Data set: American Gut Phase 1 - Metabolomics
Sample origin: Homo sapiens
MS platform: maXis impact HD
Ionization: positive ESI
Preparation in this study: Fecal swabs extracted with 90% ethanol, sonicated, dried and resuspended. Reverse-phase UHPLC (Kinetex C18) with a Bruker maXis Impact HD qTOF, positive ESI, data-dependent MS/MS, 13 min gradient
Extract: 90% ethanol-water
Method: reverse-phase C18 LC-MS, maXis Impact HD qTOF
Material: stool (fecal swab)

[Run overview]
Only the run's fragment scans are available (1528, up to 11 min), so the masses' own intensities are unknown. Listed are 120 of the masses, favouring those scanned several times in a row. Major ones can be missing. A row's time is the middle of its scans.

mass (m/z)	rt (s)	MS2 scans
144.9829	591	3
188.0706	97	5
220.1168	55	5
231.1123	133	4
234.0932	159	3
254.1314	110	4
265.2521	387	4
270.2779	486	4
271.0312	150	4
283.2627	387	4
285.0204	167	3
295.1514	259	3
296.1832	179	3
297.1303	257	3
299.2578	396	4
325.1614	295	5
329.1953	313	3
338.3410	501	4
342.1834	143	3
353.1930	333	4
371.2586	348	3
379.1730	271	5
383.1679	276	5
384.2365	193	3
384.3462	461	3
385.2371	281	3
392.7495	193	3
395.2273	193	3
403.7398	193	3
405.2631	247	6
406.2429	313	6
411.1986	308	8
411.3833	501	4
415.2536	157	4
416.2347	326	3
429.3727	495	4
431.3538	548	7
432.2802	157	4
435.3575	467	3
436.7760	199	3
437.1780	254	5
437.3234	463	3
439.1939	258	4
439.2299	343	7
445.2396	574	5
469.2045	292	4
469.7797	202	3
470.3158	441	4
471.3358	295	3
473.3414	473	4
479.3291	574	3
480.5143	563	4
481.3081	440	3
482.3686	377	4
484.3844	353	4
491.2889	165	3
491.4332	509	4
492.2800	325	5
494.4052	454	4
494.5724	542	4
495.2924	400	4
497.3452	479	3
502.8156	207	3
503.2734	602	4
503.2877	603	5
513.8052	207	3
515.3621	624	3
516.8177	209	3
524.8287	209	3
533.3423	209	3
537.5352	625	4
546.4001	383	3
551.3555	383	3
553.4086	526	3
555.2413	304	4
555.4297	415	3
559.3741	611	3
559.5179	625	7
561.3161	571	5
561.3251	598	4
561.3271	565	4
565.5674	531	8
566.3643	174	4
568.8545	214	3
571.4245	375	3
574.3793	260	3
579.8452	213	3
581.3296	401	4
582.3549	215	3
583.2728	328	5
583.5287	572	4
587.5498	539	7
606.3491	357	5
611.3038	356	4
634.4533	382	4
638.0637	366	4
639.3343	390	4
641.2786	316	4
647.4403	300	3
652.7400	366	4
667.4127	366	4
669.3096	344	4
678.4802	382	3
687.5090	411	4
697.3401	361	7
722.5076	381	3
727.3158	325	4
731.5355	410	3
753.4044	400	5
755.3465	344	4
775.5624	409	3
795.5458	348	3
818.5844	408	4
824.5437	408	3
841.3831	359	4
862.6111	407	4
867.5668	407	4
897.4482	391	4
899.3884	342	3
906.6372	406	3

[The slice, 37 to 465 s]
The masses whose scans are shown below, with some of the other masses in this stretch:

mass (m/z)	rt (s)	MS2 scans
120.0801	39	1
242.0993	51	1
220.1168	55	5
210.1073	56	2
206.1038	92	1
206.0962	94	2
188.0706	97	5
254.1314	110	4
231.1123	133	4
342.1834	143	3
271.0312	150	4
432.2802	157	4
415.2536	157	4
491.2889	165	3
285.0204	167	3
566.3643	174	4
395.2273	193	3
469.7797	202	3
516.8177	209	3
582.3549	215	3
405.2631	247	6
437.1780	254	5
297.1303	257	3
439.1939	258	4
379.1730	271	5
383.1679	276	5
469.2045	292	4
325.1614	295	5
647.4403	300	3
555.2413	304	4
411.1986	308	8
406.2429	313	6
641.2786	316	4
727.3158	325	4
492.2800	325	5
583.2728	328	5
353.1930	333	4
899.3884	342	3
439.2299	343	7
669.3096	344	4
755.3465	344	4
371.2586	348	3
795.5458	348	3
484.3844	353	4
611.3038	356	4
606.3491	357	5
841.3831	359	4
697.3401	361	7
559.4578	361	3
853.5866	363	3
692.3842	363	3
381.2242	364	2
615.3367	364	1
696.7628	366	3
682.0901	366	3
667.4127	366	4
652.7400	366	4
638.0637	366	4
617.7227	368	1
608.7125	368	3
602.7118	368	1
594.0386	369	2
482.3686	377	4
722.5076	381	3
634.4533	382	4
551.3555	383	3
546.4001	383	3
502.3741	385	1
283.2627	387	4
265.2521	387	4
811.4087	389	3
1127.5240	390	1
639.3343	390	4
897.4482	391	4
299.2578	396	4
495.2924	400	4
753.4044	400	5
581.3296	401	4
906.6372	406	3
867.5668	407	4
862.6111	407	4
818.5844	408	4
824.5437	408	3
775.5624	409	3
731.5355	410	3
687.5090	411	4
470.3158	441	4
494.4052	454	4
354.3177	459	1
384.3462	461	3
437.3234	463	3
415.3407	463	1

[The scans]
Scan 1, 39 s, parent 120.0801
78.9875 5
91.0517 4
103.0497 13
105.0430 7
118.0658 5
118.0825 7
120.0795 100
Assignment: Composition C8H10N+; not identified further. This scan alone may not settle the call.

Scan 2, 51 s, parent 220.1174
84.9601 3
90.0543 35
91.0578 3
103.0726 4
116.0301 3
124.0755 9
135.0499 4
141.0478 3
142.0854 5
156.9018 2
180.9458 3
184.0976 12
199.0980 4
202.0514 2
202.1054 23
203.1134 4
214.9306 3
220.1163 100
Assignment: [M+H]+ of C9H17NO5, probably pantothenic acid, CC(C)(CO)C(O)C(=O)NCCC(=O)O. This scan alone may not settle the call. (p = 0.86).
Peak formulas, by exact mass: 220.1163 C9H18NO5+ precursor; 184.0976 C9H14NO3+ loss of 2 H2O; 142.0854 C7H12NO2+ loss of C2H6O3; 124.0755 C7H10NO+; 90.0543 C3H8NO2+ loss of C6H10O3
Candidates for C9H17NO5 [M+H]+, with the chance of each: pantothenic acid, CC(C)(CO)C(O)C(=O)NCCC(=O)O, p=0.86; something else, p=0.14

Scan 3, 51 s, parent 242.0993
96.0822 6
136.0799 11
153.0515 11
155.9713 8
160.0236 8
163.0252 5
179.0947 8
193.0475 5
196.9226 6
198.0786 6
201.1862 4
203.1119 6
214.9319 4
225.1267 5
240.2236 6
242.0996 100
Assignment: Appears at about the same time as scan 2, and the two masses fit one molecule, C9H17NO5, as [M+H]+ there and [M+Na]+ here. So this ion is probably C9H17NNaO5+.

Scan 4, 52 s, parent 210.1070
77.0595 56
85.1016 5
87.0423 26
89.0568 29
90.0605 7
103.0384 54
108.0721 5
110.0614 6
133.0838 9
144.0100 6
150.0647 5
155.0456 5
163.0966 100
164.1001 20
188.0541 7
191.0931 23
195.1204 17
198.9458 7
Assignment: Fragments with one fitting formula: 103.0384 C4H7O3+, 77.0595 C3H9O2+.

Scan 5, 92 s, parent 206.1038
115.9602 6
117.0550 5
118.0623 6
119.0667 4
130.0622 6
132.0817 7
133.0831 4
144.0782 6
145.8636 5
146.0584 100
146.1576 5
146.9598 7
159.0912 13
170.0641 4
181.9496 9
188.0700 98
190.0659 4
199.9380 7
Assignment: Fragments with one fitting formula: 159.0912 C10H11N2+, 117.0550 C5H9O3+. Tentative formulas, best first: C9H12N5O+, score 0.46.

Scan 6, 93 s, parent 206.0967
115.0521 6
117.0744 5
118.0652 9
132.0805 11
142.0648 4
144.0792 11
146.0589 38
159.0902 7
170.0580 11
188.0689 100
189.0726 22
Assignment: No confident match or formula.

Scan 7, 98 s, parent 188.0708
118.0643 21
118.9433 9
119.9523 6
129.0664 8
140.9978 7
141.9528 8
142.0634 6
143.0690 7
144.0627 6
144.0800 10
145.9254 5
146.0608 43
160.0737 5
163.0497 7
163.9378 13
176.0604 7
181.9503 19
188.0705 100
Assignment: Composition C11H10NO2+; not identified further.

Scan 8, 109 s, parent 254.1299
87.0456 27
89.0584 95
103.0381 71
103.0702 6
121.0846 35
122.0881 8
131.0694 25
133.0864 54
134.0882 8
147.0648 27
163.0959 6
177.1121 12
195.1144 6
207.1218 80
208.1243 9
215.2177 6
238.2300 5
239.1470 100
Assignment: Not annotated.

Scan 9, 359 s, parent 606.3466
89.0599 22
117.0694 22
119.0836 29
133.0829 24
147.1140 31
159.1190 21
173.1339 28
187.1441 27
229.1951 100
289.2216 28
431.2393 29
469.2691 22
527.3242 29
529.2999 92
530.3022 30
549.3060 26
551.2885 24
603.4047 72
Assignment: Best ion formula, uncertain: C29H52NO12+. This scan alone may not settle the call.

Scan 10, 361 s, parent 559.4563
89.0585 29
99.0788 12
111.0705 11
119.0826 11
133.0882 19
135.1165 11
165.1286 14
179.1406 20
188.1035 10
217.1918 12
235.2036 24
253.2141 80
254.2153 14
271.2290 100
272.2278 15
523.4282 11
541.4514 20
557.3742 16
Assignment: Best ion formula, uncertain: C32H63O7+. This scan alone may not settle the call.

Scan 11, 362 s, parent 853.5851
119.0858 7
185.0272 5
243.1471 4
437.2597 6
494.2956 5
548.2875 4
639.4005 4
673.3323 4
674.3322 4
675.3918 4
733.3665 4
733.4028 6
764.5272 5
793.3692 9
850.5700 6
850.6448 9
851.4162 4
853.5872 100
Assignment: Best ion formula, uncertain: C42H86NaO15+. Another ion of the same compound would help confirm this.

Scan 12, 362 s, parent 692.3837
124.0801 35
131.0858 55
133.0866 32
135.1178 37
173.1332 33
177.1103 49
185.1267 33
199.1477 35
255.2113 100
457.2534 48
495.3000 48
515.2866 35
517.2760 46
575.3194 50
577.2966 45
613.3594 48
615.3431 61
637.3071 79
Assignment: Best ion formula, uncertain: C33H58NO14+. This scan alone may not settle the call. (p = 0.79).
Peak formulas, by exact mass: 613.3594 C32H53O11+ loss of CH5NO3; 577.2966 C31H45O10+; 575.3194 C32H47O9+; 515.2866 C26H43O10+ loss of C7H15NO4; 255.2113 C19H27+; 199.1477 C15H19+; 173.1332 C13H17+; 133.0866 C6H13O3+; 131.0858 C10H11+

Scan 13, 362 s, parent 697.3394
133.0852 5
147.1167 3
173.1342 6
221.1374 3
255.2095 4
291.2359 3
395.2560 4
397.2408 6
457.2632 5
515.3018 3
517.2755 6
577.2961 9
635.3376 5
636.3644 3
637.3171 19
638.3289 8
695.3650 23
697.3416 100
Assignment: Best ion formula, uncertain: C33H54NaO14+. This scan alone may not settle the call. (p = 0.76).
Peak formulas, by exact mass: 697.3416 C33H54NaO14+ precursor; 637.3171 C31H50NaO12+ loss of C2H4O2; 635.3376 C32H52NaO11+ loss of CH2O3; 517.2755 C27H42NaO8+ loss of C6H12O6; 515.3018 C30H43O7+; 457.2632 C20H41O11+; 397.2408 C18H37O9+; 395.2560 C24H36NaO3+; 255.2095 C19H27+; 221.1374 C10H21O5+; 147.1167 C11H15+; 133.0852 C6H13O3+

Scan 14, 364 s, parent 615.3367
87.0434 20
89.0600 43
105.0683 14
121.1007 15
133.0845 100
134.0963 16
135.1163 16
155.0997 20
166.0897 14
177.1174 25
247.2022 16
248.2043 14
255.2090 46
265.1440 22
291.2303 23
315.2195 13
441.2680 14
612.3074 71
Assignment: Precursor loses C12H20O10 to 291.2303. Fragments with one fitting formula: 135.1163 C10H15+, 134.0963 C9H12N+, 121.1007 C9H13+, 89.0600 C4H9O2+, 87.0434 C4H7O2+. Often a marker: 89.0600 (polyethylene glycol unit); isomers are possible.

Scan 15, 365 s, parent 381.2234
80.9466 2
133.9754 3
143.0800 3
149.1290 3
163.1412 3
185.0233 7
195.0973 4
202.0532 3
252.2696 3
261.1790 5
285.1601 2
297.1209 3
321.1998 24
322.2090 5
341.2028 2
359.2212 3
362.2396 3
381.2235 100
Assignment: Best ion formula, uncertain: C19H34NaO6+. This scan alone may not settle the call.

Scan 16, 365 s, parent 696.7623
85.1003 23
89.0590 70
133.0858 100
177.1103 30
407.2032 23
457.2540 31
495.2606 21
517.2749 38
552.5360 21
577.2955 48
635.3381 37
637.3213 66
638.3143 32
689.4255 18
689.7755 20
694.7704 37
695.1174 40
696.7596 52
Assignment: Fragments with one fitting formula: 89.0590 C4H9O2+, 85.1003 C6H13+. Often a marker: 89.0590 (polyethylene glycol unit); isomers are possible.

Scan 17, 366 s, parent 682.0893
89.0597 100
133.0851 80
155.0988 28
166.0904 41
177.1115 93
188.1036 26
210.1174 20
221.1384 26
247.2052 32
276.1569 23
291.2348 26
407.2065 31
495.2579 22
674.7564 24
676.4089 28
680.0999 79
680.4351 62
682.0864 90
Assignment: Fragments with one fitting formula: 89.0597 C4H9O2+. Often a marker: 89.0597 (polyethylene glycol unit); isomers are possible.

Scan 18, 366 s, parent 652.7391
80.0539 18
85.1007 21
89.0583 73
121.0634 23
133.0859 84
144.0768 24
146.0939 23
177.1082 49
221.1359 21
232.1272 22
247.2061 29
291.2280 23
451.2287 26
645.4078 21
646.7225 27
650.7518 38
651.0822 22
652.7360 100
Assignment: Fragments with one fitting formula: 133.0859 C6H13O3+, 85.1007 C6H13+. Often a marker: 133.0859 (polyethylene glycol unit); isomers are possible.

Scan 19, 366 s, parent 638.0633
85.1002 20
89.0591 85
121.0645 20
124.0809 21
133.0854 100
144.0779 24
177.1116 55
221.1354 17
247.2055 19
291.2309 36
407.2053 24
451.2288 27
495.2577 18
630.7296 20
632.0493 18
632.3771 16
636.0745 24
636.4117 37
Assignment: Fragments with one fitting formula: 89.0591 C4H9O2+, 85.1002 C6H13+. Often a marker: 89.0591 (polyethylene glycol unit); isomers are possible.

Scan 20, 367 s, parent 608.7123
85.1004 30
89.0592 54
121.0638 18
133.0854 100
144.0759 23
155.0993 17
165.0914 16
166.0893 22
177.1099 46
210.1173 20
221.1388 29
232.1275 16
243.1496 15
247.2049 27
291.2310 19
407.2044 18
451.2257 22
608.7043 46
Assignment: Fragments with one fitting formula: 144.0759 C5H10N3O2+, 89.0592 C4H9O2+, 85.1004 C6H13+. Often a marker: 89.0592 (polyethylene glycol unit); isomers are possible.

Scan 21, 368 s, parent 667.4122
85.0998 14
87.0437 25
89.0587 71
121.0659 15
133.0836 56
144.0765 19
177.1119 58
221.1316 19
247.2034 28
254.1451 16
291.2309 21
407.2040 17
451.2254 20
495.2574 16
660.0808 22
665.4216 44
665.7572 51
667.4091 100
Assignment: Fragments with one fitting formula: 89.0587 C4H9O2+, 87.0437 C4H7O2+. Often a marker: 89.0587 (polyethylene glycol unit); isomers are possible.

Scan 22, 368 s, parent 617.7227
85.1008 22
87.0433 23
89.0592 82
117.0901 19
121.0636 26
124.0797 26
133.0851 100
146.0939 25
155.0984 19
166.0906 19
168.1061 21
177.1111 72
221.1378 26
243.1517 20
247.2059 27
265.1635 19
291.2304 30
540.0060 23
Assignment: Fragments with one fitting formula: 89.0592 C4H9O2+, 87.0433 C4H7O2+, 85.1008 C6H13+. Often a marker: 89.0592 (polyethylene glycol unit); isomers are possible.

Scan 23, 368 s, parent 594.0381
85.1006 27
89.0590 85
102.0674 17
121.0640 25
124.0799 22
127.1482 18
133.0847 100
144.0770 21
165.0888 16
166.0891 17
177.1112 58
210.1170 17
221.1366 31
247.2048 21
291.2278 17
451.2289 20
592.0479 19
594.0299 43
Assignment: Fragments with one fitting formula: 127.1482 C9H19+, 89.0590 C4H9O2+, 85.1006 C6H13+. Often a marker: 89.0590 (polyethylene glycol unit); isomers are possible.

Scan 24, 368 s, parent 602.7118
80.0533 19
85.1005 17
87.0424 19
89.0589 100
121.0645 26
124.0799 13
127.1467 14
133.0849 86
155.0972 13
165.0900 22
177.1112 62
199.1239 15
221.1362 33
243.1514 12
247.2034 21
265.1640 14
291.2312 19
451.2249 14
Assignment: Fragments with one fitting formula: 89.0589 C4H9O2+, 85.1005 C6H13+. Often a marker: 89.0589 (polyethylene glycol unit); isomers are possible.

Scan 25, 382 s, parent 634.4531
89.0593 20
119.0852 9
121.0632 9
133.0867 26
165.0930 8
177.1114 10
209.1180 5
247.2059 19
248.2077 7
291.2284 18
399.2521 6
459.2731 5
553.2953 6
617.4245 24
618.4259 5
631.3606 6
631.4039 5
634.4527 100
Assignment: Composition C33H64NO10+; not identified further. This scan alone may not settle the call.

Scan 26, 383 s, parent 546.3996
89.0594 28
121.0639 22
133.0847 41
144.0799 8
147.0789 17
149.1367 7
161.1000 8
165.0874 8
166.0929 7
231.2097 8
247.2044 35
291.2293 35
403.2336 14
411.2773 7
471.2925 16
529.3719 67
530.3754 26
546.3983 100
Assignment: Likely formula C29H52O8 ([M+NH4]+, ion C29H56NO8+). (p = 0.85).
Peak formulas, by exact mass: 546.3983 C29H56NO8+ precursor; 529.3719 C29H53O8+ loss of NH3; 403.2336 C20H35O8+ loss of C9H21N; 247.2044 C17H27O+; 231.2097 C17H27+; 121.0639 C8H9O+
Candidates for C29H52O8 [M+NH4]+, with the chance of each: CCCCCCC(C)(C)c1ccc(OCCOCCOCCOCCOCCOCCOCCO)cc1, p=0.21; CCCCCCCCCc1ccc(OCCOCCOCCOCCOCCOCCOCCO)cc1, p=0.12; something else, p=0.67

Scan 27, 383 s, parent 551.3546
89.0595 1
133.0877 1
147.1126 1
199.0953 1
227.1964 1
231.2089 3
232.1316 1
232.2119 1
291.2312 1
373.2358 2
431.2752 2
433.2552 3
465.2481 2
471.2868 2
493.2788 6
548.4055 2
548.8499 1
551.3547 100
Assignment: Comes out with scan 26, and together they fit one molecule, C29H52O8, as [M+NH4]+ there and [M+Na]+ here. Going by this scan only: Best ion formula, uncertain: C31H51O8+. This scan alone may not settle the call. (p = 0.67).
Peak formulas, by exact mass: 551.3547 C31H51O8+ precursor; 493.2788 C27H41O8+ loss of C4H10; 465.2481 C25H37O8+ loss of C6H14; 433.2552 C25H37O6+ loss of C6H14O2; 373.2358 C23H33O4+ loss of C8H18O4; 291.2312 C19H31O2+; 231.2089 C17H27+; 199.0953 C10H15O4+

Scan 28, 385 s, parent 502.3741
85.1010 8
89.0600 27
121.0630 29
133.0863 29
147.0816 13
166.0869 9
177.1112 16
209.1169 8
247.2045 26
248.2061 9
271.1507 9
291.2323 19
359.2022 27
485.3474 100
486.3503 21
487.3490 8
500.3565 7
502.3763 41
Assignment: Likely formula C27H48O7 ([M+NH4]+, ion C27H52NO7+). (p = 0.83).
Peak formulas, by exact mass: 502.3763 C27H52NO7+ precursor; 485.3474 C27H49O7+ loss of NH3; 247.2045 C17H27O+; 209.1169 C12H17O3+; 166.0869 C9H12NO2+; 85.1010 C6H13+
Candidates for C27H48O7 [M+NH4]+, with the chance of each: CCCCCCC(C)(C)c1ccc(OCCOCCOCCOCCOCCOCCO)cc1, p=0.50; something else, p=0.50

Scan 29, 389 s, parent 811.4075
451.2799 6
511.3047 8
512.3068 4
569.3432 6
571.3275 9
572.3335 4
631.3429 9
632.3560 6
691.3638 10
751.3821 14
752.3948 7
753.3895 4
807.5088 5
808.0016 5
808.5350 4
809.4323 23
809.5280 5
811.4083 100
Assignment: Best ion formula, uncertain: C39H64NaO16+. (p = 0.59).
Peak formulas, by exact mass: 811.4083 C39H64NaO16+ precursor; 751.3821 C37H60NaO14+ loss of C2H4O2; 631.3429 C33H52NaO10+ loss of C6H12O6; 569.3432 C32H50NaO7+; 511.3047 C29H44NaO6+; 451.2799 C27H40NaO4+

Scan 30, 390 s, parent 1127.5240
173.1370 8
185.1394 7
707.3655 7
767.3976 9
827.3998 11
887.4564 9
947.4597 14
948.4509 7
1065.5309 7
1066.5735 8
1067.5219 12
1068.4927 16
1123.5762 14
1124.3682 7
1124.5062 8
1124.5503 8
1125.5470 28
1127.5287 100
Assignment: Best ion formula, uncertain: C53H84NaO24+. This scan alone may not settle the call.

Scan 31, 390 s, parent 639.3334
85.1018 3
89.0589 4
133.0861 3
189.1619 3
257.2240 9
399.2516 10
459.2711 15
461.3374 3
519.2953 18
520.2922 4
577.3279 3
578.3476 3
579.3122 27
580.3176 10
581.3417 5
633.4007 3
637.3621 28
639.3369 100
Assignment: Best ion formula, uncertain: C31H52NaO12+. This scan alone may not settle the call. (p = 0.78).
Peak formulas, by exact mass: 639.3369 C31H52NaO12+ precursor; 579.3122 C29H48NaO10+ loss of C2H4O2; 519.2953 C29H43O8+; 459.2711 C25H40NaO6+ loss of C6H12O6; 399.2516 C23H36NaO4+; 133.0861 C6H13O3+; 89.0589 C4H9O2+; 85.1018 C6H13+

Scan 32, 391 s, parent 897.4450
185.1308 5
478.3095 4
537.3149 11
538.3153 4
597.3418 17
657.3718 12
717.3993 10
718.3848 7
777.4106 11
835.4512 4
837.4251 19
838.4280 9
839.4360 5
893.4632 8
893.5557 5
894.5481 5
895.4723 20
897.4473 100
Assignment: Best ion formula, uncertain: C43H70NaO18+. This scan alone may not settle the call. (p = 0.79).
Peak formulas, by exact mass: 897.4473 C43H70NaO18+ precursor; 718.3848 C37H59NaO12+•; 657.3718 C30H57O15+; 537.3149 C31H46NaO6+; 478.3095 C31H42O4+•

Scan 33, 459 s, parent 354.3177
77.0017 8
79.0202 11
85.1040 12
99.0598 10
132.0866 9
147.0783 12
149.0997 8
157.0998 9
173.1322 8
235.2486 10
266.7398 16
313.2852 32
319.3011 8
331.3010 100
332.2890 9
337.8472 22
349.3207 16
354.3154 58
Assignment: Unknown.

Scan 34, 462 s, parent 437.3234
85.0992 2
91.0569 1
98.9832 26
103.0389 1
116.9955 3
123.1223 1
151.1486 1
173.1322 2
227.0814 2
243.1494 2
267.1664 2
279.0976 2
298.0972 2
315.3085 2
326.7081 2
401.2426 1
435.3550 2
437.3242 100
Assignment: Best ion formula, uncertain: C24H46NaO5+. Another ion of the same compound would help confirm this. (p = 0.63).
Peak formulas, by exact mass: 437.3242 C24H46NaO5+ precursor; 173.1322 C13H17+; 151.1486 C11H19+; 103.0389 C4H7O3+

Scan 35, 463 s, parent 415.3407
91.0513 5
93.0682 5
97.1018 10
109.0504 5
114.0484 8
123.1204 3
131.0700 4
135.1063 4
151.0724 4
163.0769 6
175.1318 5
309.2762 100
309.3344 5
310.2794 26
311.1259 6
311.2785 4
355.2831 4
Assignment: Composition C24H47O5+; not identified further. This scan alone may not settle the call.

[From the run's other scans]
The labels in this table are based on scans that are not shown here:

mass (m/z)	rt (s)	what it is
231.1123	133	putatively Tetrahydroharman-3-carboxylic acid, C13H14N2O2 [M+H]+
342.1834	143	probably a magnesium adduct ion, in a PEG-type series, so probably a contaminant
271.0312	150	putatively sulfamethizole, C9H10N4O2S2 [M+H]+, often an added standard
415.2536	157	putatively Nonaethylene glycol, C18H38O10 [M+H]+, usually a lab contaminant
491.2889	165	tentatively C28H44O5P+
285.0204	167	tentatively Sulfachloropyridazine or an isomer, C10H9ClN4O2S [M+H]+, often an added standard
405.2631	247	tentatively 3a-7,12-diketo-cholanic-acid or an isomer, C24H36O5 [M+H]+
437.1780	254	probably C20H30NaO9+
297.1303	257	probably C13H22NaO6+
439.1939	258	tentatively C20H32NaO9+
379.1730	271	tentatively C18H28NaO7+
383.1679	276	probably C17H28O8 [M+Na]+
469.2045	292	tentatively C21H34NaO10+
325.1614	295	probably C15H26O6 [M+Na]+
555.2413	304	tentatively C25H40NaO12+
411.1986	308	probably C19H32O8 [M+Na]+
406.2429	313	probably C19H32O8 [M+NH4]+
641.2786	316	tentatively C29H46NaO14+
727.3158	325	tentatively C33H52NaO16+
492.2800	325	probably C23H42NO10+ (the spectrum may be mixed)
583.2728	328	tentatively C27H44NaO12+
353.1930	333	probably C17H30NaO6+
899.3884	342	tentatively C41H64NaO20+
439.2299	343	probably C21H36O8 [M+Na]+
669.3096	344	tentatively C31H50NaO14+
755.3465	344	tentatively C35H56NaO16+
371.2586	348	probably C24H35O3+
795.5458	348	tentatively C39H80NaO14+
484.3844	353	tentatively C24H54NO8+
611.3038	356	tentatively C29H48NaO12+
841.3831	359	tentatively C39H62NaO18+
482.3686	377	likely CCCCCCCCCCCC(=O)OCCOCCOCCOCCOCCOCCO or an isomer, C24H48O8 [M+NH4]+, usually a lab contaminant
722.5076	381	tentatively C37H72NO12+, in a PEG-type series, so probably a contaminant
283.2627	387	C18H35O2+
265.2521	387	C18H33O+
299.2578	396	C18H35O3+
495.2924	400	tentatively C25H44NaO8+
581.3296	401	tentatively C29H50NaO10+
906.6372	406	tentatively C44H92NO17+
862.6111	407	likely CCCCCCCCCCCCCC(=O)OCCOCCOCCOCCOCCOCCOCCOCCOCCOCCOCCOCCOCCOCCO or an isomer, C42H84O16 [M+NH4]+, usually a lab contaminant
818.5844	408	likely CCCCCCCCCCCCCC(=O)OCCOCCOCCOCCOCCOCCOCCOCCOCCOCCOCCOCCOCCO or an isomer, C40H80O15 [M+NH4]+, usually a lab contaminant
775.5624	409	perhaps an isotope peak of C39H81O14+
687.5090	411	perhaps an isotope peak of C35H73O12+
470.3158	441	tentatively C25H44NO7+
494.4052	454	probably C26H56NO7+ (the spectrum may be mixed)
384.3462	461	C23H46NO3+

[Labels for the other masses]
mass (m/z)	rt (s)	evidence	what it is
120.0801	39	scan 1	probably C8H10N+
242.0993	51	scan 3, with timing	probably [M+Na]+ of the molecule that gives 220.1168 (likely pantothenic acid)
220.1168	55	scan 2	likely pantothenic acid, C9H17NO5 [M+H]+
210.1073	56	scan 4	unassigned
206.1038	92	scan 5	unassigned
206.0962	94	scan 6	unassigned
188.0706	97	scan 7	probably C11H10NO2+
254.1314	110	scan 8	unassigned
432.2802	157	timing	probably [M+NH4]+ of the molecule that gives 415.2536 (putatively Nonaethylene glycol), usually a lab contaminant
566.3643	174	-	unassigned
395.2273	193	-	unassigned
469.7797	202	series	probably an ethoxylated polymer, in a series 44.026 Da apart in neutral mass
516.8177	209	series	probably an ethoxylated polymer, in a series 44.026 Da apart in neutral mass
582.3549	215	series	probably an ethoxylated polymer, in a series 44.026 Da apart in neutral mass
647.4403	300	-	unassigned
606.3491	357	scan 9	tentatively C29H52NO12+
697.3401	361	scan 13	tentatively C33H54NaO14+
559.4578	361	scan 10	tentatively C32H63O7+
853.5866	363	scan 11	tentatively C42H86NaO15+
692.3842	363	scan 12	tentatively C33H58NO14+
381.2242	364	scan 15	tentatively C19H34NaO6+
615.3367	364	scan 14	unassigned
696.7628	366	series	probably an ethoxylated polymer, in a series 44.026 Da apart in neutral mass
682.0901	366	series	probably an ethoxylated polymer, in a series 44.026 Da apart in neutral mass
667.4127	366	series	probably an ethoxylated polymer, in a series 44.026 Da apart in neutral mass
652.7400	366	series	probably an ethoxylated polymer, in a series 44.026 Da apart in neutral mass
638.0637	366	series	probably an ethoxylated polymer, in a series 44.026 Da apart in neutral mass
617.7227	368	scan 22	unassigned
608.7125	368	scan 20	unassigned
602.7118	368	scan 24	unassigned
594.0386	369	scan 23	unassigned
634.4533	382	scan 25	probably C33H64NO10+, in a PEG-type series, so probably a contaminant
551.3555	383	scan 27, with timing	tentatively C31H51O8+, though it may just be [M+Na]+ of the molecule that gives 546.4001 (C29H52O8)
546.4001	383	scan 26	probably C29H52O8 [M+NH4]+, in a PEG-type series, so probably a contaminant
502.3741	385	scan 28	probably C27H48O7 [M+NH4]+, in a PEG-type series, so probably a contaminant
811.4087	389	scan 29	tentatively C39H64NaO16+
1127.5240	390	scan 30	tentatively C53H84NaO24+
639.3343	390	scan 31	tentatively C31H52NaO12+
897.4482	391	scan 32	tentatively C43H70NaO18+
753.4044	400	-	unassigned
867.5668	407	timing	probably [M+Na]+ of the molecule that gives 862.6111 (C42H84O16), usually a lab contaminant
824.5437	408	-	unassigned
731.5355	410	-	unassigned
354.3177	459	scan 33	unassigned
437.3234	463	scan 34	tentatively C24H46NaO5+
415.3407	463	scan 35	probably C24H47O5+

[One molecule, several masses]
- At 55 s, 2 masses probably come from one molecule, likely pantothenic acid (C9H17NO5): 220.1168 [M+H]+ and 242.0993 [M+Na]+.
- At 157 s, 2 masses probably come from one molecule, putatively Nonaethylene glycol (C18H38O10), usually a lab contaminant: 415.2536 [M+H]+ and 432.2802 [M+NH4]+.
- At 407 s, 2 masses probably come from one molecule, likely CCCCCCCCCCCCCC(=O)OCCOCCOCCOCCOCCOCCOCCOCCOCCOCCOCCOCCOCCOCCO or an isomer (C42H84O16), usually a lab contaminant: 862.6111 [M+NH4]+ and 867.5668 [M+Na]+.